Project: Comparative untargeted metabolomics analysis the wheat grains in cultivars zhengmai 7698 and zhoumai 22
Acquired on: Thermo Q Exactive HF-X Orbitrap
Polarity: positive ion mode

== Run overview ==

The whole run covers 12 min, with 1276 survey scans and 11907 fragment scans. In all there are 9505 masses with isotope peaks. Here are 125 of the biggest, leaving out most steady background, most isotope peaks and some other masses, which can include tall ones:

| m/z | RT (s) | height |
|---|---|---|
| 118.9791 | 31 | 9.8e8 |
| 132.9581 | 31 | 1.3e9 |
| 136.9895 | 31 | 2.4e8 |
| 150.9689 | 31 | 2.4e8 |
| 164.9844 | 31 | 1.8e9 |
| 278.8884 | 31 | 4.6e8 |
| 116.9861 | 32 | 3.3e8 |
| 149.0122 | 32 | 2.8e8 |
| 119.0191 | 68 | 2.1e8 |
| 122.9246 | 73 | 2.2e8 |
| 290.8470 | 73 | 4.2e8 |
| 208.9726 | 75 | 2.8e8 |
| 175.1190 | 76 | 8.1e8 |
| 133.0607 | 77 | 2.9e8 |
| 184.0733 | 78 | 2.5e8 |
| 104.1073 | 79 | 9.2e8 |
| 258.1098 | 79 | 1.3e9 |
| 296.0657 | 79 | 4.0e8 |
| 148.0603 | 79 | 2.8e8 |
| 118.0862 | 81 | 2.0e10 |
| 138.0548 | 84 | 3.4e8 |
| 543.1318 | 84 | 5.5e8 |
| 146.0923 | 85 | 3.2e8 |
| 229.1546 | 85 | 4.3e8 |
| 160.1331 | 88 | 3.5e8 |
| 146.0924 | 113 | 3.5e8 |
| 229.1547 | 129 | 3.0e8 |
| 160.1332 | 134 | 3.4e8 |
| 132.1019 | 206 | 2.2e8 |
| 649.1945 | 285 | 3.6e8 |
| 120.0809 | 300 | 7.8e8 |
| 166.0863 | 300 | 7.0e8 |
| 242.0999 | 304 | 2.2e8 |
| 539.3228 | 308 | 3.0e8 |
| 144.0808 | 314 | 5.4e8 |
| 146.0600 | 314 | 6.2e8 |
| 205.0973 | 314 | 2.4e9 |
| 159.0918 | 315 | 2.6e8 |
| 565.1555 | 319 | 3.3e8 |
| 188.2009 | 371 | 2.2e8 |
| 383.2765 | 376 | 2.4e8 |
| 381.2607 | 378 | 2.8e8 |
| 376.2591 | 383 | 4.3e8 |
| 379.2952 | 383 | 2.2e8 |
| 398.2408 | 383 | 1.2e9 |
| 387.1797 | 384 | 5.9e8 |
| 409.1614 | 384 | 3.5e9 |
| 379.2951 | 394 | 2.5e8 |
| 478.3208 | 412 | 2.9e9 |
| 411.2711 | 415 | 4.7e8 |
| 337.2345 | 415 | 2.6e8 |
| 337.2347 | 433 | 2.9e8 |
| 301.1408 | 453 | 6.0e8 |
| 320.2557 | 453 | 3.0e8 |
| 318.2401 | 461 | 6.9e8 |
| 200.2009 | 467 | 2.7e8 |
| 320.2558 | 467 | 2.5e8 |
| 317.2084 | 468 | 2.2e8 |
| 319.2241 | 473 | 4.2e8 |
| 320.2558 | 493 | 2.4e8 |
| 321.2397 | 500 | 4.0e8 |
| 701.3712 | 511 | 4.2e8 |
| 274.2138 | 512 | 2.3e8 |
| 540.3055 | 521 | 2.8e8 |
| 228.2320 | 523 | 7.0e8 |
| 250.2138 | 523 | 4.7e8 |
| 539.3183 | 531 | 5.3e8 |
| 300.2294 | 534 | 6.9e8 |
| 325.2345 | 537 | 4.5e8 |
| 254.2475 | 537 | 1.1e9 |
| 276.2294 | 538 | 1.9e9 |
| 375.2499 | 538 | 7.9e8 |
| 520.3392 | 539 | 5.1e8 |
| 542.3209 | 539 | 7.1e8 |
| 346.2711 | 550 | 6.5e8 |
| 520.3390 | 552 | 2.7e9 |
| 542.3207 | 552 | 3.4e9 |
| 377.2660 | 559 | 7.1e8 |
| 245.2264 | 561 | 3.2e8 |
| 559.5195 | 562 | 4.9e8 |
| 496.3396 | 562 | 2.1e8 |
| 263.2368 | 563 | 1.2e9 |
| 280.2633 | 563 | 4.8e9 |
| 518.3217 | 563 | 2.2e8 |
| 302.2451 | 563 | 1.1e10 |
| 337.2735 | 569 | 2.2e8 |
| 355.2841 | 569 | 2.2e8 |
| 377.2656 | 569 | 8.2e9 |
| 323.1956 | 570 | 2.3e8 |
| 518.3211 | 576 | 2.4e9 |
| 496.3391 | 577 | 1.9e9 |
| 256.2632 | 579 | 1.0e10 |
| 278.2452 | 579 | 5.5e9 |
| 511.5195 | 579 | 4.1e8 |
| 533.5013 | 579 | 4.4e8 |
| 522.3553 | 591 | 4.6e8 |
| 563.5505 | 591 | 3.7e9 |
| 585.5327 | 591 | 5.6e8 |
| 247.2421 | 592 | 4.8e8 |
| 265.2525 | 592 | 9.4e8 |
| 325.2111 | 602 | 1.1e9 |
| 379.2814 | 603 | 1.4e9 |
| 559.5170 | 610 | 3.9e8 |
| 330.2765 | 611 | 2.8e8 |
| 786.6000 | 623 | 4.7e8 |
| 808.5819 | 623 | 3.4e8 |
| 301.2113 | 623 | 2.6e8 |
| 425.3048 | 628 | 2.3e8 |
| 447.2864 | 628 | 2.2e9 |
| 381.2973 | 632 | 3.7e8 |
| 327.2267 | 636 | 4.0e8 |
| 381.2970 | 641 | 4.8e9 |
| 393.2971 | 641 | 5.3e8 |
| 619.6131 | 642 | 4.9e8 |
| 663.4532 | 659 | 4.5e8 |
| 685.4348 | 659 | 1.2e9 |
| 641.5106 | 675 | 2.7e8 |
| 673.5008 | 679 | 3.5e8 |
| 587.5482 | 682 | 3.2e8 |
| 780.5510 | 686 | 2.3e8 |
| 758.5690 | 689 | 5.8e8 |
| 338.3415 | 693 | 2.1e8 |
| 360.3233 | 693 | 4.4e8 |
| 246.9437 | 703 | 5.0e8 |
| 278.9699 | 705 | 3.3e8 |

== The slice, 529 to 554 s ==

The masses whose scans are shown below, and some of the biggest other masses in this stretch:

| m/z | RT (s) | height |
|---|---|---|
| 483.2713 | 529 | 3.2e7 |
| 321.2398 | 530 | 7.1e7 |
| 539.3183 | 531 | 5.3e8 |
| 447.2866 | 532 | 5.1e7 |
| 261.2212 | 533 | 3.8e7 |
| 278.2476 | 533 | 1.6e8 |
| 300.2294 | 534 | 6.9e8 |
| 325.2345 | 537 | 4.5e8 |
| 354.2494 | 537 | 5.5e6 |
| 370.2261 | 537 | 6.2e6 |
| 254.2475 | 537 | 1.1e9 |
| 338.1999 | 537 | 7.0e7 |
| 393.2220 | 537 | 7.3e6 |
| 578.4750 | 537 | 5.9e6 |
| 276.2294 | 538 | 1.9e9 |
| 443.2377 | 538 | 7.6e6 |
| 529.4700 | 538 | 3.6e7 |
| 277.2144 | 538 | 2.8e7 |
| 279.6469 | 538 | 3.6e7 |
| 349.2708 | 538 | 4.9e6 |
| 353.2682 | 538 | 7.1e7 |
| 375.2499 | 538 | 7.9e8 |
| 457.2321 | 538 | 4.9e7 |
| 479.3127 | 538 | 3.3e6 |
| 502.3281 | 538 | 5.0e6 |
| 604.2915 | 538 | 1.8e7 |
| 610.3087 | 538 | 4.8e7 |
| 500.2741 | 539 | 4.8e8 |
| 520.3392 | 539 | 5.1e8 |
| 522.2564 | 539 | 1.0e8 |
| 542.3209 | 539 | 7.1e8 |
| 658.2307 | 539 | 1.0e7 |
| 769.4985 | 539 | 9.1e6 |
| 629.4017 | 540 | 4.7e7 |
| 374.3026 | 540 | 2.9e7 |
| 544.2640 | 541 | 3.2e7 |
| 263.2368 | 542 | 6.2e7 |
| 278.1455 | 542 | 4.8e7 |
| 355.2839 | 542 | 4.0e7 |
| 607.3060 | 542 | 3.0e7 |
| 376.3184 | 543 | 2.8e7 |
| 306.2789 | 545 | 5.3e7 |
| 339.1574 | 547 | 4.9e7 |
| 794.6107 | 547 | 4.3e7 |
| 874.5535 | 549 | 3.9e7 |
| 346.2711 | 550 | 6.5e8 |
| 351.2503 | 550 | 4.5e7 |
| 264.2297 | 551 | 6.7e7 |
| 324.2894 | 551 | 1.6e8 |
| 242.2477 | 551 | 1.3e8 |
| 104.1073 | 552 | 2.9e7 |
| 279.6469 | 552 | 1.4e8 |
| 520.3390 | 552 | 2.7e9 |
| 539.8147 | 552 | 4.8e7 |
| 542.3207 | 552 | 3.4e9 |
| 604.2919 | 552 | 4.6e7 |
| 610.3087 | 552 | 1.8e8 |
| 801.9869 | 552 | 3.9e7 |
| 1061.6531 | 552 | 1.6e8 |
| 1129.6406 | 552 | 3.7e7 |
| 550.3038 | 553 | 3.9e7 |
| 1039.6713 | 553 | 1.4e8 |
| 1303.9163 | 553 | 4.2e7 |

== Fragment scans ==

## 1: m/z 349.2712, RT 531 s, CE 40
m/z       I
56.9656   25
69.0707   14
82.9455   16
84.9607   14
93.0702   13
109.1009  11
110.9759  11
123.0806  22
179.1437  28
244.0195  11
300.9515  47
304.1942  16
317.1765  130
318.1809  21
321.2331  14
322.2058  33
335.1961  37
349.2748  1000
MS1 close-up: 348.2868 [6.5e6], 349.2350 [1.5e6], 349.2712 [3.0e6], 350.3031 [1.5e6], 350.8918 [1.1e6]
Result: Small ions: 109.1009 C8H13+, 93.0702 C7H9+, 69.0707 C5H9+. No formula scored well. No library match. The spectrum may be mixed.

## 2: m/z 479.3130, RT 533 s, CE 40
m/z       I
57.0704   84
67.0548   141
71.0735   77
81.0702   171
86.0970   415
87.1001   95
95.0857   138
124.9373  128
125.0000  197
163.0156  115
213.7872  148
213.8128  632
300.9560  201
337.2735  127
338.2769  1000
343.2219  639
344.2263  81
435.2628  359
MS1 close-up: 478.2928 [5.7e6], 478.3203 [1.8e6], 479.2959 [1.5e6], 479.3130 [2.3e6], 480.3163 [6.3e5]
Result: Small ions: 95.0857 C7H11+, 86.0970 C5H12N+, 81.0702 C6H9+, 67.0548 C5H7+, 57.0704 C4H9+. No formula scored well. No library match. The spectrum may be mixed.

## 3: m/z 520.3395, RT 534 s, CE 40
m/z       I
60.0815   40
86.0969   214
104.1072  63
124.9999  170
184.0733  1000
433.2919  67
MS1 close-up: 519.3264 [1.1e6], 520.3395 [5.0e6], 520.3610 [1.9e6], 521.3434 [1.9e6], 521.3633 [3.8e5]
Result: lysophosphatidylcholine; LPC 18:2; C26H50NO7P; [M+H]+.
Annotated peaks:
m/z 60.0815 C3H10N+
m/z 86.0969 C5H12N+
m/z 104.1072 C5H14NO+
m/z 124.9999 C2H6O4P+
m/z 184.0733 C5H15NO4P+

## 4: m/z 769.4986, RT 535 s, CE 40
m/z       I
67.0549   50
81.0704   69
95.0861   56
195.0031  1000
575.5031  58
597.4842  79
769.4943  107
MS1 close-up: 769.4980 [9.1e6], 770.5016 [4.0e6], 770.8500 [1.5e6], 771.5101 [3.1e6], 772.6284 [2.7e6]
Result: Likely formula C40H75O10P ([M+Na]+, ion C40H75NaO10P+). Confidence 0.97.
Annotated peaks:
m/z 67.0549 C5H7+
m/z 81.0704 C6H9+
m/z 95.0861 C7H11+
m/z 195.0031 C3H9NaO6P+
m/z 769.4943 precursor

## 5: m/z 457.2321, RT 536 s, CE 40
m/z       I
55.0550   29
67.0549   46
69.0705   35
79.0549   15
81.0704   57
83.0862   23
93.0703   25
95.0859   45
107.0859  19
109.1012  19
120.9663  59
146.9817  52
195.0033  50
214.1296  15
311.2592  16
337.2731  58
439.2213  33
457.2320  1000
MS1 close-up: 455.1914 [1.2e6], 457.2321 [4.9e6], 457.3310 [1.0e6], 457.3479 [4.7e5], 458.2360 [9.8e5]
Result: Ion formula C21H39NaO7P+; adduct and structure open. Confidence 0.97.
Annotated peaks:
m/z 55.0550 C4H7+
m/z 67.0549 C5H7+
m/z 69.0705 C5H9+
m/z 79.0549 C6H7+
m/z 81.0704 C6H9+
m/z 83.0862 C6H11+
m/z 93.0703 C7H9+
m/z 95.0859 C7H11+
m/z 107.0859 C8H11+
m/z 109.1012 C8H13+
m/z 146.9817 C2H5NaO4P+
m/z 195.0033 C3H9NaO6P+
m/z 311.2592 C19H35O3+
m/z 337.2731 C19H38NaO3+
m/z 439.2213 C21H37NaO6P+ (loss of H2O)
m/z 457.2320 precursor

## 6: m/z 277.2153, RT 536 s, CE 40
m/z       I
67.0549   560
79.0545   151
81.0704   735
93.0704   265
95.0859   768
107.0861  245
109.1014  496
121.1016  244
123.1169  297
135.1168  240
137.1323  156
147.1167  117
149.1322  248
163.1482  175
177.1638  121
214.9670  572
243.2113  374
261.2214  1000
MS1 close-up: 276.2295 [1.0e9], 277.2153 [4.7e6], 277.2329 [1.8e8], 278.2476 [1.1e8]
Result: Best ion formula, uncertain: C18H29O2+. Confidence 0.79. The spectrum may be mixed.
Annotated peaks:
m/z 67.0549 C5H7+
m/z 79.0545 C6H7+
m/z 81.0704 C6H9+
m/z 93.0704 C7H9+
m/z 95.0859 C7H11+
m/z 107.0861 C8H11+
m/z 109.1014 C8H13+
m/z 121.1016 C9H13+
m/z 123.1169 C9H15+
m/z 135.1168 C10H15+
m/z 137.1323 C10H17+
m/z 147.1167 C11H15+
m/z 149.1322 C11H17+
m/z 163.1482 C12H19+
m/z 177.1638 C13H21+

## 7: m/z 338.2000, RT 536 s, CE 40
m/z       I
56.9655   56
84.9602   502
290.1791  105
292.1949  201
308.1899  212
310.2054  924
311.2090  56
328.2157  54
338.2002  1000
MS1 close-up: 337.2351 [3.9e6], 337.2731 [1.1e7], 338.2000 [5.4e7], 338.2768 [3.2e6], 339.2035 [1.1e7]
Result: Neutral losses: CO to 310.2054, CH2O to 308.1899, CH2O2 to 292.1949. No formula scored well. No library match.

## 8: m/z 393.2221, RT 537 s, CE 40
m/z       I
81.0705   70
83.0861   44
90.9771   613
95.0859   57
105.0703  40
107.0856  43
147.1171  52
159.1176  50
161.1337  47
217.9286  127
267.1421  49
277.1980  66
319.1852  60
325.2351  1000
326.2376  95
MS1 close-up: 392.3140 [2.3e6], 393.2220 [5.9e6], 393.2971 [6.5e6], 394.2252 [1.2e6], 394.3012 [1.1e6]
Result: Small ions: 147.1171 C11H15+, 95.0859 C7H11+, 81.0705 C6H9+. No formula scored well. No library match. The spectrum may be mixed.

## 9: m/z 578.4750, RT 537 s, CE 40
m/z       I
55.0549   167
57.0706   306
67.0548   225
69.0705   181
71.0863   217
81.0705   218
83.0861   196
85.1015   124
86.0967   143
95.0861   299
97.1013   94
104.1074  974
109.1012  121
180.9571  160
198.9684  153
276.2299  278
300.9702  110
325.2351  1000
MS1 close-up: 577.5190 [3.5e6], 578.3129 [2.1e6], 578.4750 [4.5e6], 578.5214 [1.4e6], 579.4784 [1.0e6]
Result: Small ions: 109.1012 C8H13+, 104.1074 C5H14NO+, 97.1013 C7H13+, 95.0861 C7H11+, 86.0967 C5H12N+, 85.1015 C6H13+, 83.0861 C6H11+, 81.0705 C6H9+, 71.0863 C5H11+, 69.0705 C5H9+, 67.0548 C5H7+, 57.0706 C4H9+, 55.0549 C4H7+. Often a marker: 104.1074 (choline); isomers are possible. No formula scored well. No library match.

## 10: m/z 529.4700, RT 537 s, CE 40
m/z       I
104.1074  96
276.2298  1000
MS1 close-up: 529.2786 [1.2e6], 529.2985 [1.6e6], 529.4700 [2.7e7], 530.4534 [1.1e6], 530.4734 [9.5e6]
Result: Tentatively the lipid FA 16:1 amide (C16H31NO, [2M+Na]+). Another ion of the same compound would help confirm this. Confidence 0.70.
Annotated peaks:
m/z 104.1074 C5H14NO+
m/z 276.2298 C16H31NNaO+

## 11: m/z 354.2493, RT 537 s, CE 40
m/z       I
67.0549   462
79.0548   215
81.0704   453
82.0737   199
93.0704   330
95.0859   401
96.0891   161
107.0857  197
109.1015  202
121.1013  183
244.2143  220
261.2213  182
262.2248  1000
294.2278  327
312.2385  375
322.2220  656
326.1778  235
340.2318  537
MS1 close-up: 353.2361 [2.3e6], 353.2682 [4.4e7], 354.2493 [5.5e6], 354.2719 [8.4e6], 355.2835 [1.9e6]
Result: Neutral losses: C2H2O to 312.2385. Small ions: 121.1013 C9H13+, 109.1015 C8H13+, 107.0857 C8H11+, 95.0859 C7H11+, 93.0704 C7H9+, 81.0704 C6H9+, 79.0548 C6H7+, 67.0549 C5H7+. No formula scored well. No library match. The spectrum may be mixed.

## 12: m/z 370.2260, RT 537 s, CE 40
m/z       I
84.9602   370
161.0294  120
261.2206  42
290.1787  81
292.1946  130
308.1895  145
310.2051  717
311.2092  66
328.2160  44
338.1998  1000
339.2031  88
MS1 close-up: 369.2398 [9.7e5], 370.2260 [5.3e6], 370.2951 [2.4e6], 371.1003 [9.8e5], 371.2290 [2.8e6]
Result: Neutral losses: CH4O to 338.1998, C2H4O2 to 310.2051. No formula scored well. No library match.

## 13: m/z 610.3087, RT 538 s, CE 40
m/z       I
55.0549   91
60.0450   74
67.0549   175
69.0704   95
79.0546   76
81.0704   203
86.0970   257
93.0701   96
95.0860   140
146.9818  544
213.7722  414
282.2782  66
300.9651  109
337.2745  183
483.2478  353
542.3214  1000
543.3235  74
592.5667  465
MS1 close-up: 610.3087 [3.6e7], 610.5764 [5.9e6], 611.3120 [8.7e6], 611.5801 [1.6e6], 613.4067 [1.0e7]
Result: Small ions: 95.0860 C7H11+, 93.0701 C7H9+, 86.0970 C5H12N+, 81.0704 C6H9+, 79.0546 C6H7+, 69.0704 C5H9+, 67.0549 C5H7+, 60.0450 C2H6NO+, 55.0549 C4H7+. Often a marker: 86.0970 (leucine or isoleucine immonium); isomers are possible. No formula scored well. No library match.

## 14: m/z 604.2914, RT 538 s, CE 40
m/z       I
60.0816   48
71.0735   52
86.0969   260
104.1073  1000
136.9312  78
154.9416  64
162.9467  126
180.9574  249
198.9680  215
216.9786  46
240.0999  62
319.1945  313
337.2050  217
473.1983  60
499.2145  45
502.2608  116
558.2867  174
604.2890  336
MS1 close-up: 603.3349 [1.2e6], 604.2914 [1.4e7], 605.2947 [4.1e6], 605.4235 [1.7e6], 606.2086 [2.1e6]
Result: Neutral losses: CH2O2 to 558.2867. Small ions: 104.1073 C5H14NO+, 86.0969 C5H12N+. Often a marker: 104.1073 (choline), 86.0969 (leucine or isoleucine immonium); isomers are possible. Tentative formulas, best first: C27H48N3O8P2+ 0.10. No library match.

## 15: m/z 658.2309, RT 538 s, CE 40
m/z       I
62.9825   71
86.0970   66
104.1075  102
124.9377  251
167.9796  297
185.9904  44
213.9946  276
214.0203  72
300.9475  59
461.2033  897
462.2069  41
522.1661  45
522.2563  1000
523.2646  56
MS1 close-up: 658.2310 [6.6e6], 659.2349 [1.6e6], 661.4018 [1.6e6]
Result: Small ions: 104.1075 C5H14NO+, 86.0970 C5H12N+. No formula scored well. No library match.

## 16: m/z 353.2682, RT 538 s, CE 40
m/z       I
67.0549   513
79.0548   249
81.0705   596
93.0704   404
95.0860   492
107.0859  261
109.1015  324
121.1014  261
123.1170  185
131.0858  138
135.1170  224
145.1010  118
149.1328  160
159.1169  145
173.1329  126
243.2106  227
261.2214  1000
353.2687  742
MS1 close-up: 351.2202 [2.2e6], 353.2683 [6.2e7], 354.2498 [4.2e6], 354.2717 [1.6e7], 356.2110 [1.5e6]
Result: Tentatively the lipid MG 18:3 (C21H36O4, [M+H]+). Confidence 0.57.
Annotated peaks:
m/z 67.0549 C5H7+
m/z 79.0548 C6H7+
m/z 81.0705 C6H9+
m/z 93.0704 C7H9+
m/z 95.0860 C7H11+
m/z 107.0859 C8H11+
m/z 109.1015 C8H13+
m/z 121.1014 C9H13+
m/z 123.1170 C9H15+
m/z 131.0858 C10H11+
m/z 135.1170 C10H15+
m/z 145.1010 C11H13+
m/z 149.1328 C11H17+
m/z 159.1169 C12H15+
m/z 173.1329 C13H17+
m/z 243.2106 C18H27+
m/z 261.2214 C18H29O+ (loss of C3H8O3)
m/z 353.2687 precursor

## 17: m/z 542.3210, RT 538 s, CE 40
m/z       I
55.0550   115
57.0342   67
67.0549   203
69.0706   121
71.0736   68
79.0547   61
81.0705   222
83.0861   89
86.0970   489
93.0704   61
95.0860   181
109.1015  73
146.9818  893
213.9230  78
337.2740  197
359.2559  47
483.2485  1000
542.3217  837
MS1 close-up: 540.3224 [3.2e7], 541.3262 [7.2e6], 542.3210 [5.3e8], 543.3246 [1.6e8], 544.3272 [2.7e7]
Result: Elutes with scan 3, and the two masses fit one molecule, C26H50NO7P, as [M+H]+ there and [M+Na]+ here. Likely the lipid LPC 18:2 (C26H50NO7P, [M+Na]+). Confidence 0.85.
Annotated peaks:
m/z 55.0550 C4H7+
m/z 57.0342 C3H5O+
m/z 67.0549 C5H7+
m/z 69.0706 C5H9+
m/z 79.0547 C6H7+
m/z 81.0705 C6H9+
m/z 83.0861 C6H11+
m/z 86.0970 C5H12N+
m/z 93.0704 C7H9+
m/z 95.0860 C7H11+
m/z 109.1015 C8H13+
m/z 146.9818 C2H5NaO4P+
m/z 337.2740 C21H37O3+
m/z 359.2559 C21H36NaO3+
m/z 483.2485 C23H41NaO7P+ (loss of C3H9N)
m/z 542.3217 precursor

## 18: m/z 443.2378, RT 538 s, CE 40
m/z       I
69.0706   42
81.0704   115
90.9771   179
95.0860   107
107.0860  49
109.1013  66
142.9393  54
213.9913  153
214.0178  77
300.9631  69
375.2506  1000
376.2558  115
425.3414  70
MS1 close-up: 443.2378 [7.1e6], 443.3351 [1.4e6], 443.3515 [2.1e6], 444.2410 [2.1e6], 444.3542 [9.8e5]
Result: Small ions: 109.1013 C8H13+, 95.0860 C7H11+, 81.0704 C6H9+. Tentative formulas, best first: C21H35N2O8+ 0.09. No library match.

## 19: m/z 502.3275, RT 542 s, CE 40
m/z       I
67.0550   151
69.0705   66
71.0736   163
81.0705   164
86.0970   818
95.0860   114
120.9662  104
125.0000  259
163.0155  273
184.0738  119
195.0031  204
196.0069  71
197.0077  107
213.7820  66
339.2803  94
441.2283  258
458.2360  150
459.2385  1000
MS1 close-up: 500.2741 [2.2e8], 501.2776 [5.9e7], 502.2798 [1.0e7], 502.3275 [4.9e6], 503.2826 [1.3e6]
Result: Best ion formula, uncertain: C26H49NO6P+. Another ion of the same compound would help confirm this. Confidence 0.52. The spectrum may be mixed.
Annotated peaks:
m/z 67.0550 C5H7+
m/z 69.0705 C5H9+
m/z 81.0705 C6H9+
m/z 86.0970 C5H12N+
m/z 95.0860 C7H11+
m/z 125.0000 C2H6O4P+
m/z 163.0155 C5H8O4P+
m/z 184.0738 C5H15NO4P+

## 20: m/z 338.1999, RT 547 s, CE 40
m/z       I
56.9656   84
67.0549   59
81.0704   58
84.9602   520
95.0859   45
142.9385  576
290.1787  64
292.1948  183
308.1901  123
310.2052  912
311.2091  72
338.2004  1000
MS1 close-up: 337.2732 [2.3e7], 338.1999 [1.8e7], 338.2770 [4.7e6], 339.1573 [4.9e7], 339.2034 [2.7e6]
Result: Neutral losses: CO to 310.2052, CH2O to 308.1901, CH2O2 to 292.1948. Small ions: 81.0704 C6H9+, 67.0549 C5H7+. No formula scored well. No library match.

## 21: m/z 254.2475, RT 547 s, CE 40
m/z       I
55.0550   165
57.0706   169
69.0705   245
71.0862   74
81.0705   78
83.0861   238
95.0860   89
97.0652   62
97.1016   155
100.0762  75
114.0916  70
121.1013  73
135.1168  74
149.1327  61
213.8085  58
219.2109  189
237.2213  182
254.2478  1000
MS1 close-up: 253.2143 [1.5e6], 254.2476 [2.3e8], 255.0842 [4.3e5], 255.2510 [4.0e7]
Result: Comes out with scan 10, and together they fit one molecule, C16H31NO, as [2M+Na]+ there and [M+H]+ here. That would make the ion C16H32NO+.
Annotated peaks:
m/z 55.0550 C4H7+
m/z 57.0706 C4H9+
m/z 69.0705 C5H9+
m/z 71.0862 C5H11+
m/z 81.0705 C6H9+
m/z 83.0861 C6H11+
m/z 95.0860 C7H11+
m/z 97.0652 C6H9O+
m/z 97.1016 C7H13+
m/z 100.0762 C5H10NO+
m/z 114.0916 C6H12NO+
m/z 121.1013 C9H13+
m/z 135.1168 C10H15+
m/z 219.2109 C16H27+ (loss of H2O + NH3)
m/z 237.2213 C16H29O+ (loss of NH3)
m/z 254.2478 precursor

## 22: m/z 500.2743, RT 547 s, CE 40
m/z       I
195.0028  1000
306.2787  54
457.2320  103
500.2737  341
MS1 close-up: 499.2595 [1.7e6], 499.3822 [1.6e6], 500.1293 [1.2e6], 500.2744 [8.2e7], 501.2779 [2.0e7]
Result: Likely formula C23H44NO7P ([M+Na]+, ion C23H44NNaO7P+). Confidence 0.98.
Annotated peaks:
m/z 195.0028 C3H9NaO6P+
m/z 457.2320 C21H39NaO7P+ (loss of C2H5N)
m/z 500.2737 precursor
Ranked candidates for C23H44NO7P [M+Na]+:
GP-NAE 18:2, CCCCCC=CCC=CCCCCCCCC(=O)NCCOP(=O)(O)OCC(O)CO (0.24)
other (0.76)

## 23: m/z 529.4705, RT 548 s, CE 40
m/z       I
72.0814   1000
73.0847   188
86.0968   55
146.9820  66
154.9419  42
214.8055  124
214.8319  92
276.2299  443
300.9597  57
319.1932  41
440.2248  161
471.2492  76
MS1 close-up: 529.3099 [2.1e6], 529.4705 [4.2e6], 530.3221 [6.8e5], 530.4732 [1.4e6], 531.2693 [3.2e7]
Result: Tentatively the lipid FA 16:1 amide (C16H31NO, [2M+Na]+). Another ion of the same compound would help confirm this. Confidence 0.70.
Annotated peaks:
m/z 72.0814 C4H10N+
m/z 86.0968 C5H12N+
m/z 276.2299 C16H31NNaO+

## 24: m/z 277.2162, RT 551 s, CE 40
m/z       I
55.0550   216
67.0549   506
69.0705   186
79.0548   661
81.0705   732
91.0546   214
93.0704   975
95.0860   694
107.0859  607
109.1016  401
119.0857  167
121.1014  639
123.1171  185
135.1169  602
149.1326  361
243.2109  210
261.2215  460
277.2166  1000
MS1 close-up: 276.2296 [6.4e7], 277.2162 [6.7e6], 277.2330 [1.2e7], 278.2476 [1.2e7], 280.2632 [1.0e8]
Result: Ion formula C18H29O2+; adduct and structure open. Confidence 1.00.
Annotated peaks:
m/z 55.0550 C4H7+
m/z 67.0549 C5H7+
m/z 69.0705 C5H9+
m/z 79.0548 C6H7+
m/z 81.0705 C6H9+
m/z 91.0546 C7H7+
m/z 93.0704 C7H9+
m/z 95.0860 C7H11+
m/z 107.0859 C8H11+
m/z 109.1016 C8H13+
m/z 119.0857 C9H11+
m/z 121.1014 C9H13+
m/z 123.1171 C9H15+
m/z 135.1169 C10H15+
m/z 149.1326 C11H17+
m/z 277.2166 precursor

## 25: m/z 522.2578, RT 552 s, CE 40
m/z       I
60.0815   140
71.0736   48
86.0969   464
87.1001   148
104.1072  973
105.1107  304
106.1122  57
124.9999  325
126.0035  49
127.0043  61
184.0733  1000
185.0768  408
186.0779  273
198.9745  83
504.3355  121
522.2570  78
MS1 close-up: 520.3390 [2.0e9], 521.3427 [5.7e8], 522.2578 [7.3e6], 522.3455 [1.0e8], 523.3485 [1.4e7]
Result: Comes out with scan 22, and the two masses fit one molecule, C23H44NO7P, as [M+Na]+ there and [M+2Na-H]+ here. Without that clue: Best ion formula, uncertain: C25H42NNaO7P+. Confidence 0.74. The spectrum may be mixed.
Annotated peaks:
m/z 60.0815 C3H10N+
m/z 86.0969 C5H12N+
m/z 104.1072 C5H14NO+
m/z 522.2570 precursor

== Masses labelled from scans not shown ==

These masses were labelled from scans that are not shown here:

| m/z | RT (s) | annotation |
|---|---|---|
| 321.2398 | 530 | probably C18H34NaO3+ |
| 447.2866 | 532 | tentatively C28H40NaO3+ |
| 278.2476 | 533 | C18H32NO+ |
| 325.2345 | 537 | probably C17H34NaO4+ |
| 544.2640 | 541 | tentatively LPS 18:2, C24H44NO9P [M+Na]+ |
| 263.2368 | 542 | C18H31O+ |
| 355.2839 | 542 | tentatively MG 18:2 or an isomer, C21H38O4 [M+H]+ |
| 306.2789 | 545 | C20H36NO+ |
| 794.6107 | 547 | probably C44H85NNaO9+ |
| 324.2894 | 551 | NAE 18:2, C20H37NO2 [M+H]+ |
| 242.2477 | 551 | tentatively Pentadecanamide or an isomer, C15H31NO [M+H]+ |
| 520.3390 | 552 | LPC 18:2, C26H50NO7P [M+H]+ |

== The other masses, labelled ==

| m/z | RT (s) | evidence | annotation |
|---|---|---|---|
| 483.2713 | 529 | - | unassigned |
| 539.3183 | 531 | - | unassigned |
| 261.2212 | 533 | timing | probably [M+H-NH3]+ of the molecule that gives 278.2476 (C18H31NO) |
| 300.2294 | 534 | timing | probably [M+Na]+ of the molecule that gives 278.2476 (C18H31NO) |
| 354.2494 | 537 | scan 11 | unassigned |
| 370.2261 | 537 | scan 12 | unassigned |
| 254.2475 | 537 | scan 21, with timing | probably [M+H]+ of the molecule that gives 529.4700 (tentatively FA 16:1 amide), usually a lab contaminant |
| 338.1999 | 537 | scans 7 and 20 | unassigned |
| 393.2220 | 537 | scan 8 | unassigned |
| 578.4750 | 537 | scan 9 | unassigned |
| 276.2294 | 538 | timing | probably [M+Na]+ of the molecule that gives 529.4700 (tentatively FA 16:1 amide), usually a lab contaminant |
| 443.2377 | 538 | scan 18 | unassigned |
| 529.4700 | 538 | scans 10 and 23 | tentatively FA 16:1 amide, C16H31NO [2M+Na]+, usually a lab contaminant |
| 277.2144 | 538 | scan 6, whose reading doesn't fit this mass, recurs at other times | unassigned (perhaps background, or a peak's tail) |
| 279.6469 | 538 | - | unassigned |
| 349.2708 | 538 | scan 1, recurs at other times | unassigned (perhaps background, or a peak's tail) |
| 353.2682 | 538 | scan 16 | tentatively MG 18:3, C21H36O4 [M+H]+ |
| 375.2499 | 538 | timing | probably [M+Na]+ of the molecule that gives 353.2682 (tentatively MG 18:3) |
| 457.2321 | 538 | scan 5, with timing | C21H39NaO7P+, probably an in-source fragment of the molecule that gives 500.2741 (C23H44NO7P) |
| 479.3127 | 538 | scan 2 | unassigned |
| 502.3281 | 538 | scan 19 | tentatively C26H49NO6P+ (the spectrum may be mixed) |
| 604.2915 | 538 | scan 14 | unassigned |
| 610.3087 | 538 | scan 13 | unassigned |
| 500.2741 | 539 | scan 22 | probably C23H44NO7P [M+Na]+ |
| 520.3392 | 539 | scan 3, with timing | probably [M+H]+ of the molecule that gives 542.3209 (likely LPC 18:2) |
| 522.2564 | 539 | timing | probably [M+2Na-H]+ of the molecule that gives 500.2741 (C23H44NO7P) |
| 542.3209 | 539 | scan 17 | likely LPC 18:2, C26H50NO7P [M+Na]+ |
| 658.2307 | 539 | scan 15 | unassigned |
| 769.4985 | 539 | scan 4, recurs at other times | probably C40H75O10P [M+Na]+ (perhaps background, or a peak's tail) |
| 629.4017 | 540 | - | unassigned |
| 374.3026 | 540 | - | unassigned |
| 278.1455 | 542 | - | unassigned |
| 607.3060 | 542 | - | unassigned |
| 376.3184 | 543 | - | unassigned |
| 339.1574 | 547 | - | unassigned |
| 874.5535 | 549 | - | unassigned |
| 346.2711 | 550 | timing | probably [M+Na]+ of the molecule that gives 324.2894 (NAE 18:2) |
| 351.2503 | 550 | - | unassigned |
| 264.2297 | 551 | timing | probably [M+Na]+ of the molecule that gives 242.2477 (tentatively Pentadecanamide or an isomer) |
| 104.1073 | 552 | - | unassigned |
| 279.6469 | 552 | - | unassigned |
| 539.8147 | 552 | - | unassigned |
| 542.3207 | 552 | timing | probably [M+Na]+ of the molecule that gives 520.3390 (LPC 18:2) |
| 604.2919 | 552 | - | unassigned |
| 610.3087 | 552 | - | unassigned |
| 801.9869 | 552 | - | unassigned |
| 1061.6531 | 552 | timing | probably [2M+Na]+ of the molecule that gives 520.3390 (LPC 18:2) |
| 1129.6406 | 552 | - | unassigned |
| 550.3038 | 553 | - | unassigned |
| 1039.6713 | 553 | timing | probably [2M+H]+ of the molecule that gives 520.3390 (LPC 18:2) |
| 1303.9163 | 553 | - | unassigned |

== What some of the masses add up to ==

- At 533 s, 3 masses probably come from one molecule, C18H31NO: 278.2476 [M+H]+, 300.2294 [M+Na]+ and 261.2212 [M+H-NH3]+.
- At 538 s, 3 masses probably come from one molecule, tentatively FA 16:1 amide (C16H31NO), usually a lab contaminant: 529.4700 [2M+Na]+, 254.2475 [M+H]+ and 276.2294 [M+Na]+.
- At 538 s, 2 masses probably come from one molecule, tentatively MG 18:3 (C21H36O4): 353.2682 [M+H]+ and 375.2499 [M+Na]+.
- At 539 s, 2 masses probably come from one molecule, likely LPC 18:2 (C26H50NO7P): 542.3209 [M+Na]+ and 520.3392 [M+H]+.
- At 539 s, 3 masses probably come from one molecule, C23H44NO7P: 500.2741 [M+Na]+, 522.2564 [M+2Na-H]+ and 457.2321 fragment.
- At 551 s, 2 masses probably come from one molecule, NAE 18:2 (C20H37NO2): 324.2894 [M+H]+ and 346.2711 [M+Na]+.
- At 551 s, 2 masses probably come from one molecule, tentatively Pentadecanamide or an isomer (C15H31NO): 242.2477 [M+H]+ and 264.2297 [M+Na]+.
- At 552 s, 4 masses probably come from one molecule, LPC 18:2 (C26H50NO7P): 520.3390 [M+H]+, 542.3207 [M+Na]+, 1039.6713 [2M+H]+ and 1061.6531 [2M+Na]+.